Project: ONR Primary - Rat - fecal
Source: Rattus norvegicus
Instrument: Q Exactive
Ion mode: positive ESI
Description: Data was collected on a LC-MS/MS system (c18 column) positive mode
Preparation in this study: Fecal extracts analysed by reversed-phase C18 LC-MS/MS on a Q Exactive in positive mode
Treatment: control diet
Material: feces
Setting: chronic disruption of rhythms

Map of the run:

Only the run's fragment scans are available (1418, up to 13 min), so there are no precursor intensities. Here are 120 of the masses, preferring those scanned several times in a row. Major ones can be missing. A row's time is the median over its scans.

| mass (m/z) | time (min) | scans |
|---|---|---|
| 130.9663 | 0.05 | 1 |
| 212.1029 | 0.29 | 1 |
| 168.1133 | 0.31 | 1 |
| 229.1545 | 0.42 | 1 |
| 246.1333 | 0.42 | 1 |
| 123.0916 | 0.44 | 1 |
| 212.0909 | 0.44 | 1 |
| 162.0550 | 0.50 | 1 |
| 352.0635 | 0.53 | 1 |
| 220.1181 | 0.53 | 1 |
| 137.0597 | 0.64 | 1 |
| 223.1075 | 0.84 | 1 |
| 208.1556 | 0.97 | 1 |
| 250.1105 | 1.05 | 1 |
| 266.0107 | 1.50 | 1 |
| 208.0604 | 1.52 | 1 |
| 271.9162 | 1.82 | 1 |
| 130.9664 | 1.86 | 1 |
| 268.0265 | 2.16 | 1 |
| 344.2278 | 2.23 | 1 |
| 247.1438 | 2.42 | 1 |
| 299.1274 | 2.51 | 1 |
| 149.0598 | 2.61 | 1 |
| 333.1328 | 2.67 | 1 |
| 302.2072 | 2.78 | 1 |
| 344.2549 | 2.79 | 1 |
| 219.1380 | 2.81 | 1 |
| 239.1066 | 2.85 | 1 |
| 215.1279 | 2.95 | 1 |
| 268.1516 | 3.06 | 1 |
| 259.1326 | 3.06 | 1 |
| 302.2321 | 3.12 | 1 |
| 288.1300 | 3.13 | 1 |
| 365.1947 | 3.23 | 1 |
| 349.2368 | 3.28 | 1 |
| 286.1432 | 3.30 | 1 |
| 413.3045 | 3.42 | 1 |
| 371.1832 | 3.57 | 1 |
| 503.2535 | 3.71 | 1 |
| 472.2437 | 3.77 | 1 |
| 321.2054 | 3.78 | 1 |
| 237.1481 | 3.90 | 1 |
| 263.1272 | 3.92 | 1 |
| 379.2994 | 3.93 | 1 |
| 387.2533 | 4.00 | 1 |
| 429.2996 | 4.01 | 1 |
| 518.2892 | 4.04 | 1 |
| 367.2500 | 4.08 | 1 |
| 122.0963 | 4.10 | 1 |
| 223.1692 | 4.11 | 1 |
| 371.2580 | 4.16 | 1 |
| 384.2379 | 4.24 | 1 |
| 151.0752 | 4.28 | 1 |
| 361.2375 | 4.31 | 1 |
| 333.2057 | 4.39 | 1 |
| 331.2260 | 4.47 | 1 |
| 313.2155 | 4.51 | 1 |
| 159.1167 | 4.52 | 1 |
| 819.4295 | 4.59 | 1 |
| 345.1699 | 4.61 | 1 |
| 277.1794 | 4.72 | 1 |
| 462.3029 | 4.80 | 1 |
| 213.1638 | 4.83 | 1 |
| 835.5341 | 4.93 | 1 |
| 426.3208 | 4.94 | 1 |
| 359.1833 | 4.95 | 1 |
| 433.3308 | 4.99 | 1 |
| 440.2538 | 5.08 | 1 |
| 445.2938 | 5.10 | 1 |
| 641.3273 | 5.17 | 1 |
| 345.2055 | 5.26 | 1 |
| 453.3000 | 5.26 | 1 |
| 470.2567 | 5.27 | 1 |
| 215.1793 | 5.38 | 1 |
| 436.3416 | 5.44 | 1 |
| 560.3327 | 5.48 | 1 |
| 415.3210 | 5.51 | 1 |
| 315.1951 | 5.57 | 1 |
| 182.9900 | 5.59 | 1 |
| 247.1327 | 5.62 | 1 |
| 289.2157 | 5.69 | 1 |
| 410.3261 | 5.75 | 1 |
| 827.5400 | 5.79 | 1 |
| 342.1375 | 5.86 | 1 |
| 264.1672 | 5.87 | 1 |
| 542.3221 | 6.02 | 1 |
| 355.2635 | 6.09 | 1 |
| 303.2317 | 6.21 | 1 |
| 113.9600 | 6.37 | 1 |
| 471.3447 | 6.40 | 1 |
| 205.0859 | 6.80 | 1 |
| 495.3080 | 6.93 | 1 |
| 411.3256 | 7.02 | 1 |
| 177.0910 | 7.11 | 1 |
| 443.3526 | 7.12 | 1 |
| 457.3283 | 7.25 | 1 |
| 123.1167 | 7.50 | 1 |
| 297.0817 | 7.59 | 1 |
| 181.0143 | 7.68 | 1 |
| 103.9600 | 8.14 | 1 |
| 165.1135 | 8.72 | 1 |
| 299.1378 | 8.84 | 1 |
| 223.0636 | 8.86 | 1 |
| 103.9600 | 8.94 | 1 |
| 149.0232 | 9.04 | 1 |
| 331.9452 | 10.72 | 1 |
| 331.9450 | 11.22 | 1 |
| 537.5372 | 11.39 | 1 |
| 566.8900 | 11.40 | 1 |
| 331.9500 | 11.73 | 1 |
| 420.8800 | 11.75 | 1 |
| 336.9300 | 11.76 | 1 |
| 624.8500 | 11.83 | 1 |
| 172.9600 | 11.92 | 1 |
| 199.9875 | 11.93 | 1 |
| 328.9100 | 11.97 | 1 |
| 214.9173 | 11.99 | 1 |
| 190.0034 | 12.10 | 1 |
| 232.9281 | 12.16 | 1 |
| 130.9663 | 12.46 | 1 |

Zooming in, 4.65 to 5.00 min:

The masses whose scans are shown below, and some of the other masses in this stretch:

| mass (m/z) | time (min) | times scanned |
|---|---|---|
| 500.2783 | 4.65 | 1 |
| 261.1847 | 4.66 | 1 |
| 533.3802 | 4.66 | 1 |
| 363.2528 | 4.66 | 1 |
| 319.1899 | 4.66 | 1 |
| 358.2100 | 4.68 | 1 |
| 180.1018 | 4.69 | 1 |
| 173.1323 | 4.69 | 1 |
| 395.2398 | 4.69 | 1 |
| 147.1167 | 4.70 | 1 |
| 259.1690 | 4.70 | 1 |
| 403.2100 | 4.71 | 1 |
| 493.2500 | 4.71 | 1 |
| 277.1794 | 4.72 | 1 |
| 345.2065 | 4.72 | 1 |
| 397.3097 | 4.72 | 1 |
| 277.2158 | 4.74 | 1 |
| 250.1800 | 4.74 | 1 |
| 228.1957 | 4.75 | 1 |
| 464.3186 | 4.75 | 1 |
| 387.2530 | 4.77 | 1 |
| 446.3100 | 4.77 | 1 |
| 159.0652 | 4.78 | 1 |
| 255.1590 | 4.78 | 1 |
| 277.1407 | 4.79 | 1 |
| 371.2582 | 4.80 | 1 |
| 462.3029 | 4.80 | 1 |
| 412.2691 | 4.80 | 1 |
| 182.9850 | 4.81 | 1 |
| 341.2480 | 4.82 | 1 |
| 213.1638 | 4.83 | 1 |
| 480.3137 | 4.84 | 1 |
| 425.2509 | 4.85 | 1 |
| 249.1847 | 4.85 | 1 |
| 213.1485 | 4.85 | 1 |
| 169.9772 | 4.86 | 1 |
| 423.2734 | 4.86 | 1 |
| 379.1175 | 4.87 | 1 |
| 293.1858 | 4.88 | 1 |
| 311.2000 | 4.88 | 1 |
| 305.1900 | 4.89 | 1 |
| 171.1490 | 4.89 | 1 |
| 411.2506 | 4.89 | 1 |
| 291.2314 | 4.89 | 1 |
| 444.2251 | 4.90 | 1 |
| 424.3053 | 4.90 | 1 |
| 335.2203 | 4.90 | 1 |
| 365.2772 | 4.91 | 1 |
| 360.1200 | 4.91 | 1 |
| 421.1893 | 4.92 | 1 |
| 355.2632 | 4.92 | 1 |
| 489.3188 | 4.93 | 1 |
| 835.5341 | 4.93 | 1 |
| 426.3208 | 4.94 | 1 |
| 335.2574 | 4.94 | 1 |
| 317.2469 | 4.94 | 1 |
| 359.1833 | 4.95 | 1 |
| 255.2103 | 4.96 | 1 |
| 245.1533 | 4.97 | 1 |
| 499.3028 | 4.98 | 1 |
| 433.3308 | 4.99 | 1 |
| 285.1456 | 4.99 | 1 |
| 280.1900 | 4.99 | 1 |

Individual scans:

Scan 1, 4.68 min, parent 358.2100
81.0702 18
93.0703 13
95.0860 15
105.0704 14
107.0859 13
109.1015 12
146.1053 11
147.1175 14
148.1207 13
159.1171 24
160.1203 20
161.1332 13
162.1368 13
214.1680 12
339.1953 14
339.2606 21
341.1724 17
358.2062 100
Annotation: By mass alone: 159.1171 C12H15+, 147.1175 C11H15+, 105.0704 C8H9+, 95.0860 C7H11+, 81.0702 C6H9+. Formula: undetermined. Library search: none.

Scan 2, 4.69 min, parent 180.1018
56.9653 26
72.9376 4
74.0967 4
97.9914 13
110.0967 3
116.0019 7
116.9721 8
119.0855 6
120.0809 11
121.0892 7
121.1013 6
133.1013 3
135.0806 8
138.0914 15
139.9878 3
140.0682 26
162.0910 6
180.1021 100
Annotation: Neutral losses: H2O to 162.0910, C2H2O to 138.0914, CH3NO to 135.0806, C2H4O2 to 120.0809. The ion is C10H14NO2+.

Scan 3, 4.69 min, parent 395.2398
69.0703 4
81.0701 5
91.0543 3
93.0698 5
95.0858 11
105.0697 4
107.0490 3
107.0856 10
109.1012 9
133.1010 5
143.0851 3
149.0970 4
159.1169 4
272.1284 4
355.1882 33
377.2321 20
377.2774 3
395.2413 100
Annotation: Ion formula probably C20H36NaO6+. This ion alone may not settle the call. (p = 0.52)

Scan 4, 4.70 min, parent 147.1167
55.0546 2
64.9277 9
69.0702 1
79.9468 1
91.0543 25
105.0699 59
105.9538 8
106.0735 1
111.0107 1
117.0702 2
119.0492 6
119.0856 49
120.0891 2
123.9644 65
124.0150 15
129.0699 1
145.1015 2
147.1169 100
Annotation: Neutral losses: C2H4 to 119.0856, C3H6 to 105.0699, C4H8 to 91.0543. Ion formula probably C11H15+. (p = 0.89)

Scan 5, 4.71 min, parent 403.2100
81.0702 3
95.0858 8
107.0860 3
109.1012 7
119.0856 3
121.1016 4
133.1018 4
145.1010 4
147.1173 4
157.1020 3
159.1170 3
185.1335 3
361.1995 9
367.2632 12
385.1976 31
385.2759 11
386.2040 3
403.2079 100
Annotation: Neutral losses: C2H2O to 361.1995. Likely formula C21H32O6 ([M+Na]+, ion C21H32NaO6+). (p = 0.73)

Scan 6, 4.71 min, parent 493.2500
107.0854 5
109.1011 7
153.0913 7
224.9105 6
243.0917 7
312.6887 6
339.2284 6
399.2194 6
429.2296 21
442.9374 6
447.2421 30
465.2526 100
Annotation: By mass alone: 153.0913 C9H13O2+, 109.1011 C8H13+, 107.0854 C8H11+. Formula: undetermined. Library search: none.

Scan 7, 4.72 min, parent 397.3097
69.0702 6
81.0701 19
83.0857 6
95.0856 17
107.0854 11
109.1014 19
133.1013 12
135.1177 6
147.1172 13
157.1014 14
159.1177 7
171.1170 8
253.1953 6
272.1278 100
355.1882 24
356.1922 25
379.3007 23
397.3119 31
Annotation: Neutral losses: H2O to 379.3007. The ion is C27H41O2+. A better scan would help confirm this.

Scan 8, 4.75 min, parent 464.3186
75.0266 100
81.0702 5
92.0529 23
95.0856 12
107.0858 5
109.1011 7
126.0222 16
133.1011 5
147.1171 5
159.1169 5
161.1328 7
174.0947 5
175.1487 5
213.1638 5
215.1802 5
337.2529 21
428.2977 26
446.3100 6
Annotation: Neutral losses: 2 H2O to 428.2977. [M+H-H2O]+ of C27H47NO4S; best candidate, uncertain: CSCCNC(=O)CCC(C)C1CCC2C3C(O)CC4CC(O)CCC4(C)C3CC(O)C12C. (p = 0.55). Likely class: Steroids and steroid derivatives.
Chance of each structure for C27H47NO4S [M+H-H2O]+: CSCCNC(=O)CCC(C)C1CCC2C3C(O)CC4CC(O)CCC4(C)C3CC(O)C12C: 0.55; CSCCNC(=O)CCC(C)C1CCC2C3C(O)C(O)C4CC(O)CCC4(C)C3CCC12C: 0.09; none of these: 0.36

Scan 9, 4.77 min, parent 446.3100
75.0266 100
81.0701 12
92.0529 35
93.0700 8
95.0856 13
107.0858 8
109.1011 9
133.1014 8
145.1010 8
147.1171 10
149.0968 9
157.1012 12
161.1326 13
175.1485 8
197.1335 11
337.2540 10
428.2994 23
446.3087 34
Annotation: Neutral losses: H2O to 428.2994. Ion formula probably C27H44NO2S+. (p = 0.72).
Chance of each structure: CSCCNC(=O)CCC(C)C1CCC2C3C(O)C(O)C4CC(O)CCC4(C)C3CCC12C as [M+H-2H2O]+: 0.17; CSCCNC(=O)CCC(C)C1CCC2C3C(O)CC4CC(=O)CCC4(C)C3CCC12C as [M+H-H2O]+ (in silico): 0.06; none of these: 0.77

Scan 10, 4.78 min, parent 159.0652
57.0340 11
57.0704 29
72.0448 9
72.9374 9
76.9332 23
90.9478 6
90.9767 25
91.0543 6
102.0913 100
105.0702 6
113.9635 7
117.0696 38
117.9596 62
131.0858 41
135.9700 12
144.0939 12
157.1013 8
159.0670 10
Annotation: By mass alone: 105.0702 C8H9+, 91.0543 C7H7+, 57.0704 C4H9+, 57.0340 C3H5O+. Formula: undetermined. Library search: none.

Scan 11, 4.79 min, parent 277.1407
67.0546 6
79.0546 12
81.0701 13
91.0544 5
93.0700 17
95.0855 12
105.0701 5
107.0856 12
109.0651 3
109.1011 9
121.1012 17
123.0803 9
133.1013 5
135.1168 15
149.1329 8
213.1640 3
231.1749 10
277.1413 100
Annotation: Likely formula C14H22O4 ([M+Na]+, ion C14H22NaO4+). (p = 0.78)

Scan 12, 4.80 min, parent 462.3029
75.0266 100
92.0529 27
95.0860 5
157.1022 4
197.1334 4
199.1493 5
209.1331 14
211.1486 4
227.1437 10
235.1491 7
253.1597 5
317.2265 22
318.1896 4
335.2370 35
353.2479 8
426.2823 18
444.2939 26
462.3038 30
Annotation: Neutral losses: H2O to 444.2939, 2 H2O to 426.2823. [M+H-H2O]+ of C27H45NO4S; best candidate, uncertain: CSCCNC(=O)CCC(C)C1CCC2C3C(=O)CC4CC(O)CCC4(C)C3CC(O)C12C. (p = 0.57).
Chance of each structure for C27H45NO4S [M+H-H2O]+: CSCCNC(=O)CCC(C)C1CCC2C3C(=O)CC4CC(O)CCC4(C)C3CC(O)C12C: 0.57; none of these: 0.43

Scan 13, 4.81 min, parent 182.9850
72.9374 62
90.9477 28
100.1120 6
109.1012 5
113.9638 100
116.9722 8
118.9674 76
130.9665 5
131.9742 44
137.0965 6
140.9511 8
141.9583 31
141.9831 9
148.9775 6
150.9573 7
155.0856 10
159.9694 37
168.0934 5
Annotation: Likely inorganic or metal-containing ion. (p = 0.80)

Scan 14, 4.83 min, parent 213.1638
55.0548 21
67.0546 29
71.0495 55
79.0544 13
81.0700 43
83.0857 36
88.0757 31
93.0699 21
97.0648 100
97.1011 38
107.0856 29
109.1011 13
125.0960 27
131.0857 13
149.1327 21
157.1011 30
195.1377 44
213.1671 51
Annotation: Neutral losses: C4H8 to 157.1011. By mass alone: 157.1011 C12H13+, 107.0856 C8H11+, 83.0857 C6H11+, 81.0700 C6H9+, 67.0546 C5H7+. Formula: undetermined. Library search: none.

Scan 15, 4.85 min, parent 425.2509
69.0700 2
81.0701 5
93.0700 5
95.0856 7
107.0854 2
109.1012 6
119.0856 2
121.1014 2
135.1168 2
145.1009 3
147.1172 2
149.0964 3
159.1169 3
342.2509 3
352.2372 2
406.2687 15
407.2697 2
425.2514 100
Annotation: By mass alone: 145.1009 C11H13+, 109.1012 C8H13+, 95.0856 C7H11+, 93.0700 C7H9+, 81.0701 C6H9+. Formula: undetermined. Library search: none.

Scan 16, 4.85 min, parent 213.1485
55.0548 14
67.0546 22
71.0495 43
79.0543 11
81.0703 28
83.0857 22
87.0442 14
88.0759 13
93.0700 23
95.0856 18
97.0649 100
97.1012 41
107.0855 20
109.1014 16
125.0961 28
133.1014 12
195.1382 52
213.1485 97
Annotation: The ion is C12H21O3+. (p = 1.00)

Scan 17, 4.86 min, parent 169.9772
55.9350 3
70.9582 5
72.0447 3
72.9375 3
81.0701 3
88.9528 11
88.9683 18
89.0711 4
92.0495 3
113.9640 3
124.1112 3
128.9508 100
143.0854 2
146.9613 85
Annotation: Likely inorganic or metal-containing ion. (p = 0.80)

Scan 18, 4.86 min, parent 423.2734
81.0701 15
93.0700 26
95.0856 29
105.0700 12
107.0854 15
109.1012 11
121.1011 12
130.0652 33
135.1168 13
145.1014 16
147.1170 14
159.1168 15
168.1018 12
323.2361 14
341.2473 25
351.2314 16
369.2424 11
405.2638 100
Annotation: Neutral losses: H2O to 405.2638, 3 H2O to 369.2424. Likely formula C24H38O6 ([M+H]+, ion C24H39O6+). A better scan would help confirm this. (p = 0.89)

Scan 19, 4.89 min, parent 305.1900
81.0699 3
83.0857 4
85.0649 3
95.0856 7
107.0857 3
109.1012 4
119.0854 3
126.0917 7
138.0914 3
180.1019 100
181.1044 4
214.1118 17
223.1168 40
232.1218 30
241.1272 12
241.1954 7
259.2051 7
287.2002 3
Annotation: By mass alone: 126.0917 C7H12NO+, 95.0856 C7H11+. Formula: undetermined. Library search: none.

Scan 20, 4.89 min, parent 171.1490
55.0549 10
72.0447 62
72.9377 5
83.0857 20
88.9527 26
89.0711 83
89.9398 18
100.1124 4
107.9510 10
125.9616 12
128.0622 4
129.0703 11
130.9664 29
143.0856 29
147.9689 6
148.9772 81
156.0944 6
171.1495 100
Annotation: [M+H]+ of C9H18N2O; best candidate, uncertain: 3-Cyclohexyl-1,1-dimethylurea, CN(C)C(=O)NC1CCCCC1.

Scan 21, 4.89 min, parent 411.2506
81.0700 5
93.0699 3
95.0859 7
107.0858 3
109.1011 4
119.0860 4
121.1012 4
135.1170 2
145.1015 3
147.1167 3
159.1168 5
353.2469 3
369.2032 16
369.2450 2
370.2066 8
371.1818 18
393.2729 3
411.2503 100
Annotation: Neutral losses: C3H6 to 369.2032. Ion formula probably C24H36NaO4+. (p = 0.59)

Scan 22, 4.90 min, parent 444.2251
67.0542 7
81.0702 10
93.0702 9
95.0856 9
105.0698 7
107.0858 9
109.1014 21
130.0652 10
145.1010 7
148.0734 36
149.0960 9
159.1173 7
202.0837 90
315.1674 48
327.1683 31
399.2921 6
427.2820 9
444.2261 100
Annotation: Ion formula probably C25H31N3NaO3+. A better scan would help confirm this. (p = 0.86)

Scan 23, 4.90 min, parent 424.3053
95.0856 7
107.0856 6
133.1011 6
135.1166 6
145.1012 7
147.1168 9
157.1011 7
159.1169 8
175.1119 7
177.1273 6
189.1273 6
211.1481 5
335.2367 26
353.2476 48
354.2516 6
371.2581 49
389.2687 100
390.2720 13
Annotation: Neutral losses: H2O + NH3 to 389.2687. Likely CC(CCC(=O)O)C1CCC2C3C(=O)C(O)C4CC(O)CCC4(C)C3CCC12C or a close isomer (C24H38O5, [M+NH4]+). (p = 0.75). Likely class: Steroids and steroid derivatives.
Chance of each structure for C24H38O5 [M+NH4]+: CC(CCC(=O)O)C1CCC2C3C(=O)C(O)C4CC(O)CCC4(C)C3CCC12C: 0.11; none of these: 0.89

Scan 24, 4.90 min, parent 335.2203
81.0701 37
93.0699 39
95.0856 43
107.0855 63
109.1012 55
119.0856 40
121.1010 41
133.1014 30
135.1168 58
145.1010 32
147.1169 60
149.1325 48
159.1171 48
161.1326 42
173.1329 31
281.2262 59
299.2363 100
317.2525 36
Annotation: Ion formula probably C20H31O4+. (p = 0.59)

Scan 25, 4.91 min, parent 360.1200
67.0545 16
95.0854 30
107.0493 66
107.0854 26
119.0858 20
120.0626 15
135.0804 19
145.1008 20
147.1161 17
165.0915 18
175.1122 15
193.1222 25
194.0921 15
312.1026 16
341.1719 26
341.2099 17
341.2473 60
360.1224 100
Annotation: Ion formula probably C20H19NNaO4+. This ion alone may not settle the call. (p = 0.89)

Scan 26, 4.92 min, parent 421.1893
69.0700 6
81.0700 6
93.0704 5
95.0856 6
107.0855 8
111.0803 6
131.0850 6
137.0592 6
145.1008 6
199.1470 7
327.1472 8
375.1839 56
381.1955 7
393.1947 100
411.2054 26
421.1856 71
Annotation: Neutral losses: CO to 393.1947, CH2O2 to 375.1839. By mass alone: 145.1008 C11H13+, 131.0850 C10H11+, 107.0855 C8H11+, 95.0856 C7H11+, 69.0700 C5H9+. Ranked ion formulas (unconfirmed): C19H33O8S+, score 0.16; C20H29N4O4S+, score 0.09. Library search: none.

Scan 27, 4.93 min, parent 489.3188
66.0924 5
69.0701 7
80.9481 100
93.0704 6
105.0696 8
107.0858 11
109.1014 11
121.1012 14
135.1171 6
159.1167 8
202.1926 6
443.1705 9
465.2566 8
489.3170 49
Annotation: By mass alone: 159.1167 C12H15+, 121.1012 C9H13+, 109.1014 C8H13+, 107.0858 C8H11+, 105.0696 C8H9+. Formula: undetermined. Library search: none.

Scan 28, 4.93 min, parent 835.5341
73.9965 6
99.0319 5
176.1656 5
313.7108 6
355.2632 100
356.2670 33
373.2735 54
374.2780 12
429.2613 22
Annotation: Elutes with scan 23, and the two masses fit one molecule, C24H38O5, as [M+NH4]+ there and [2M+Na]+ here. That would make the ion C48H76NaO10+.

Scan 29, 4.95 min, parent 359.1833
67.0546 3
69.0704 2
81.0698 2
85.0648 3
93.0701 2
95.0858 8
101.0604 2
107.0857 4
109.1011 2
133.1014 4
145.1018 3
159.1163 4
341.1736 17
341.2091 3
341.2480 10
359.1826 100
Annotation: Neutral losses: H2O to 341.1736. Likely formula C19H28O5 ([M+Na]+, ion C19H28NaO5+). (p = 0.73)

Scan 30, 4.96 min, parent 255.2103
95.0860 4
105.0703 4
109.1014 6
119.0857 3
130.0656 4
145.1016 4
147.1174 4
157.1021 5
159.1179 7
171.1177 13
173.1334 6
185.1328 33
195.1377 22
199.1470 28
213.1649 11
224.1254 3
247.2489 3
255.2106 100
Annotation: The ion is C19H27+. Possibly formed in the source. (p = 0.96)

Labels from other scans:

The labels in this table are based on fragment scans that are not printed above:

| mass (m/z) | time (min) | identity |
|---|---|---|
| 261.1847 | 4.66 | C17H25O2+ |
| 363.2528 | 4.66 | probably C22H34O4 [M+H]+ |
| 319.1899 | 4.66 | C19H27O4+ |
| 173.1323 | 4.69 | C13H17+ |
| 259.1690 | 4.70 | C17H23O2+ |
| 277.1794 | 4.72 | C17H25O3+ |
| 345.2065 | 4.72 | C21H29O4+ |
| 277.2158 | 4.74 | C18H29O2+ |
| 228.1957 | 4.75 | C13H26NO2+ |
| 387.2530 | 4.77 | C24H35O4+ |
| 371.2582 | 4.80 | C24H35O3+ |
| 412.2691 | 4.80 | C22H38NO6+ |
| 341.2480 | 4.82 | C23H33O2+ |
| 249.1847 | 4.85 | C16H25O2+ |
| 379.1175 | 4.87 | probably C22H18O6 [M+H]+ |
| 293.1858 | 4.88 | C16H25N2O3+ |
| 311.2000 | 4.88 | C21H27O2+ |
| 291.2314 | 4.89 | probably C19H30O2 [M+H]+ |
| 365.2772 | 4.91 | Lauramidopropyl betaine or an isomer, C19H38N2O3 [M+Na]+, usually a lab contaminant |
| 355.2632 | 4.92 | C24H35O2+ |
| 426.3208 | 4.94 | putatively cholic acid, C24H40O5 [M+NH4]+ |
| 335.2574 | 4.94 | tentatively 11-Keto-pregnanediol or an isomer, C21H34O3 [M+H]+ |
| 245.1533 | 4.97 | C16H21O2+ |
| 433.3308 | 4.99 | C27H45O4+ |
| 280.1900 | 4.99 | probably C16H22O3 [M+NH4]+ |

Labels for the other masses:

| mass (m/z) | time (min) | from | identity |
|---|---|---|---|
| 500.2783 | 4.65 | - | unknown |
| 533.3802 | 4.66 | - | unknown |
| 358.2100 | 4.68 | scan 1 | unknown |
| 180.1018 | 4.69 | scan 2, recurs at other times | probably C10H14NO2+ (perhaps background, or a peak's tail) |
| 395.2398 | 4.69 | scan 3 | tentatively C20H36NaO6+ |
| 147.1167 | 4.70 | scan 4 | tentatively C11H15+ |
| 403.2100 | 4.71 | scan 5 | probably C21H32O6 [M+Na]+ |
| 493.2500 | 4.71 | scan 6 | unknown |
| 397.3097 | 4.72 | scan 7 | probably C27H41O2+ |
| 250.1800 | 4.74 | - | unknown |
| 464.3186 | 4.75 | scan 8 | tentatively CSCCNC(=O)CCC(C)C1CCC2C3C(O)CC4CC(O)CCC4(C)C3CC(O)C12C, C27H47NO4S [M+H-H2O]+ |
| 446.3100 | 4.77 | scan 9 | tentatively C27H44NO2S+ |
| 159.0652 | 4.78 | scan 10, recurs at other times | unknown (perhaps background, or a peak's tail) |
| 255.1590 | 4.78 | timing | probably [M+H]+ of the molecule that gives 277.1407 (C14H22O4) |
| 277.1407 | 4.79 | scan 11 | probably C14H22O4 [M+Na]+ |
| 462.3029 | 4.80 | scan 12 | tentatively CSCCNC(=O)CCC(C)C1CCC2C3C(=O)CC4CC(O)CCC4(C)C3CC(O)C12C, C27H45NO4S [M+H-H2O]+ |
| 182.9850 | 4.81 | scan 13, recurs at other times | probably an inorganic or metal-containing ion (perhaps background, or a peak's tail) |
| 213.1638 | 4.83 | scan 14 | unknown |
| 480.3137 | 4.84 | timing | probably [M+H]+ of the molecule that gives 462.3029 (C27H45NO4S) |
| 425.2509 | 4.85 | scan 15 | unknown |
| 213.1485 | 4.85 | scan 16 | C12H21O3+ |
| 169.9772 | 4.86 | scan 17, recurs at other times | probably an inorganic or metal-containing ion (perhaps background, or a peak's tail) |
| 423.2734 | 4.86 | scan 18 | probably C24H38O6 [M+H]+ |
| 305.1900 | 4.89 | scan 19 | unknown |
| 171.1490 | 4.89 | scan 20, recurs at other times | tentatively 3-Cyclohexyl-1,1-dimethylurea, C9H18N2O [M+H]+ (perhaps background, or a peak's tail) |
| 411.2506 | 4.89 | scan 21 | tentatively C24H36NaO4+ |
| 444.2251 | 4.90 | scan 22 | tentatively C25H31N3NaO3+ |
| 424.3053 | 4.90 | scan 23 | likely CC(CCC(=O)O)C1CCC2C3C(=O)C(O)C4CC(O)CCC4(C)C3CCC12C or an isomer, C24H38O5 [M+NH4]+ |
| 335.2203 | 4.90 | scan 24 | tentatively C20H31O4+ |
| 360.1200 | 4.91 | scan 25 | tentatively C20H19NNaO4+ |
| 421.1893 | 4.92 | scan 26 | unknown |
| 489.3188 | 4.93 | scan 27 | unknown |
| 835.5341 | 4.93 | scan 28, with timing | probably [2M+Na]+ of the molecule that gives 424.3053 (C24H38O5) |
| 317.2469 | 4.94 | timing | probably [M+H-H2O]+ of the molecule that gives 335.2574 (tentatively 11-Keto-pregnanediol or an isomer) |
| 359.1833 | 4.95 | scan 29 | probably C19H28O5 [M+Na]+ |
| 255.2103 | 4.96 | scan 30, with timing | probably [M+H-2H2O]+ of the molecule that gives 291.2314 (C19H30O2) |
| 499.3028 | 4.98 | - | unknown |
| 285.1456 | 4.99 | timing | probably [M+Na]+ of the molecule that gives 280.1900 (C16H22O3) |

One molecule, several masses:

- At 4.79 min, 2 masses probably come from one molecule, C14H22O4: 277.1407 [M+Na]+ and 255.1590 [M+H]+.
- At 4.80 min, 2 masses probably come from one molecule, tentatively CSCCNC(=O)CCC(C)C1CCC2C3C(=O)CC4CC(O)CCC4(C)C3CC(O)C12C (C27H45NO4S): 462.3029 [M+H-H2O]+ and 480.3137 [M+H]+.
- At 4.89 min, 2 masses probably come from one molecule, C19H30O2: 291.2314 [M+H]+ and 255.2103 [M+H-2H2O]+.
- At 4.90 min, 2 masses probably come from one molecule, likely CC(CCC(=O)O)C1CCC2C3C(=O)C(O)C4CC(O)CCC4(C)C3CCC12C or an isomer (C24H38O5): 424.3053 [M+NH4]+ and 835.5341 [2M+Na]+.
- At 4.94 min, 2 masses probably come from one molecule, tentatively 11-Keto-pregnanediol or an isomer (C21H34O3): 335.2574 [M+H]+ and 317.2469 [M+H-H2O]+.
- At 4.99 min, 2 masses probably come from one molecule, C16H22O3: 280.1900 [M+NH4]+ and 285.1456 [M+Na]+.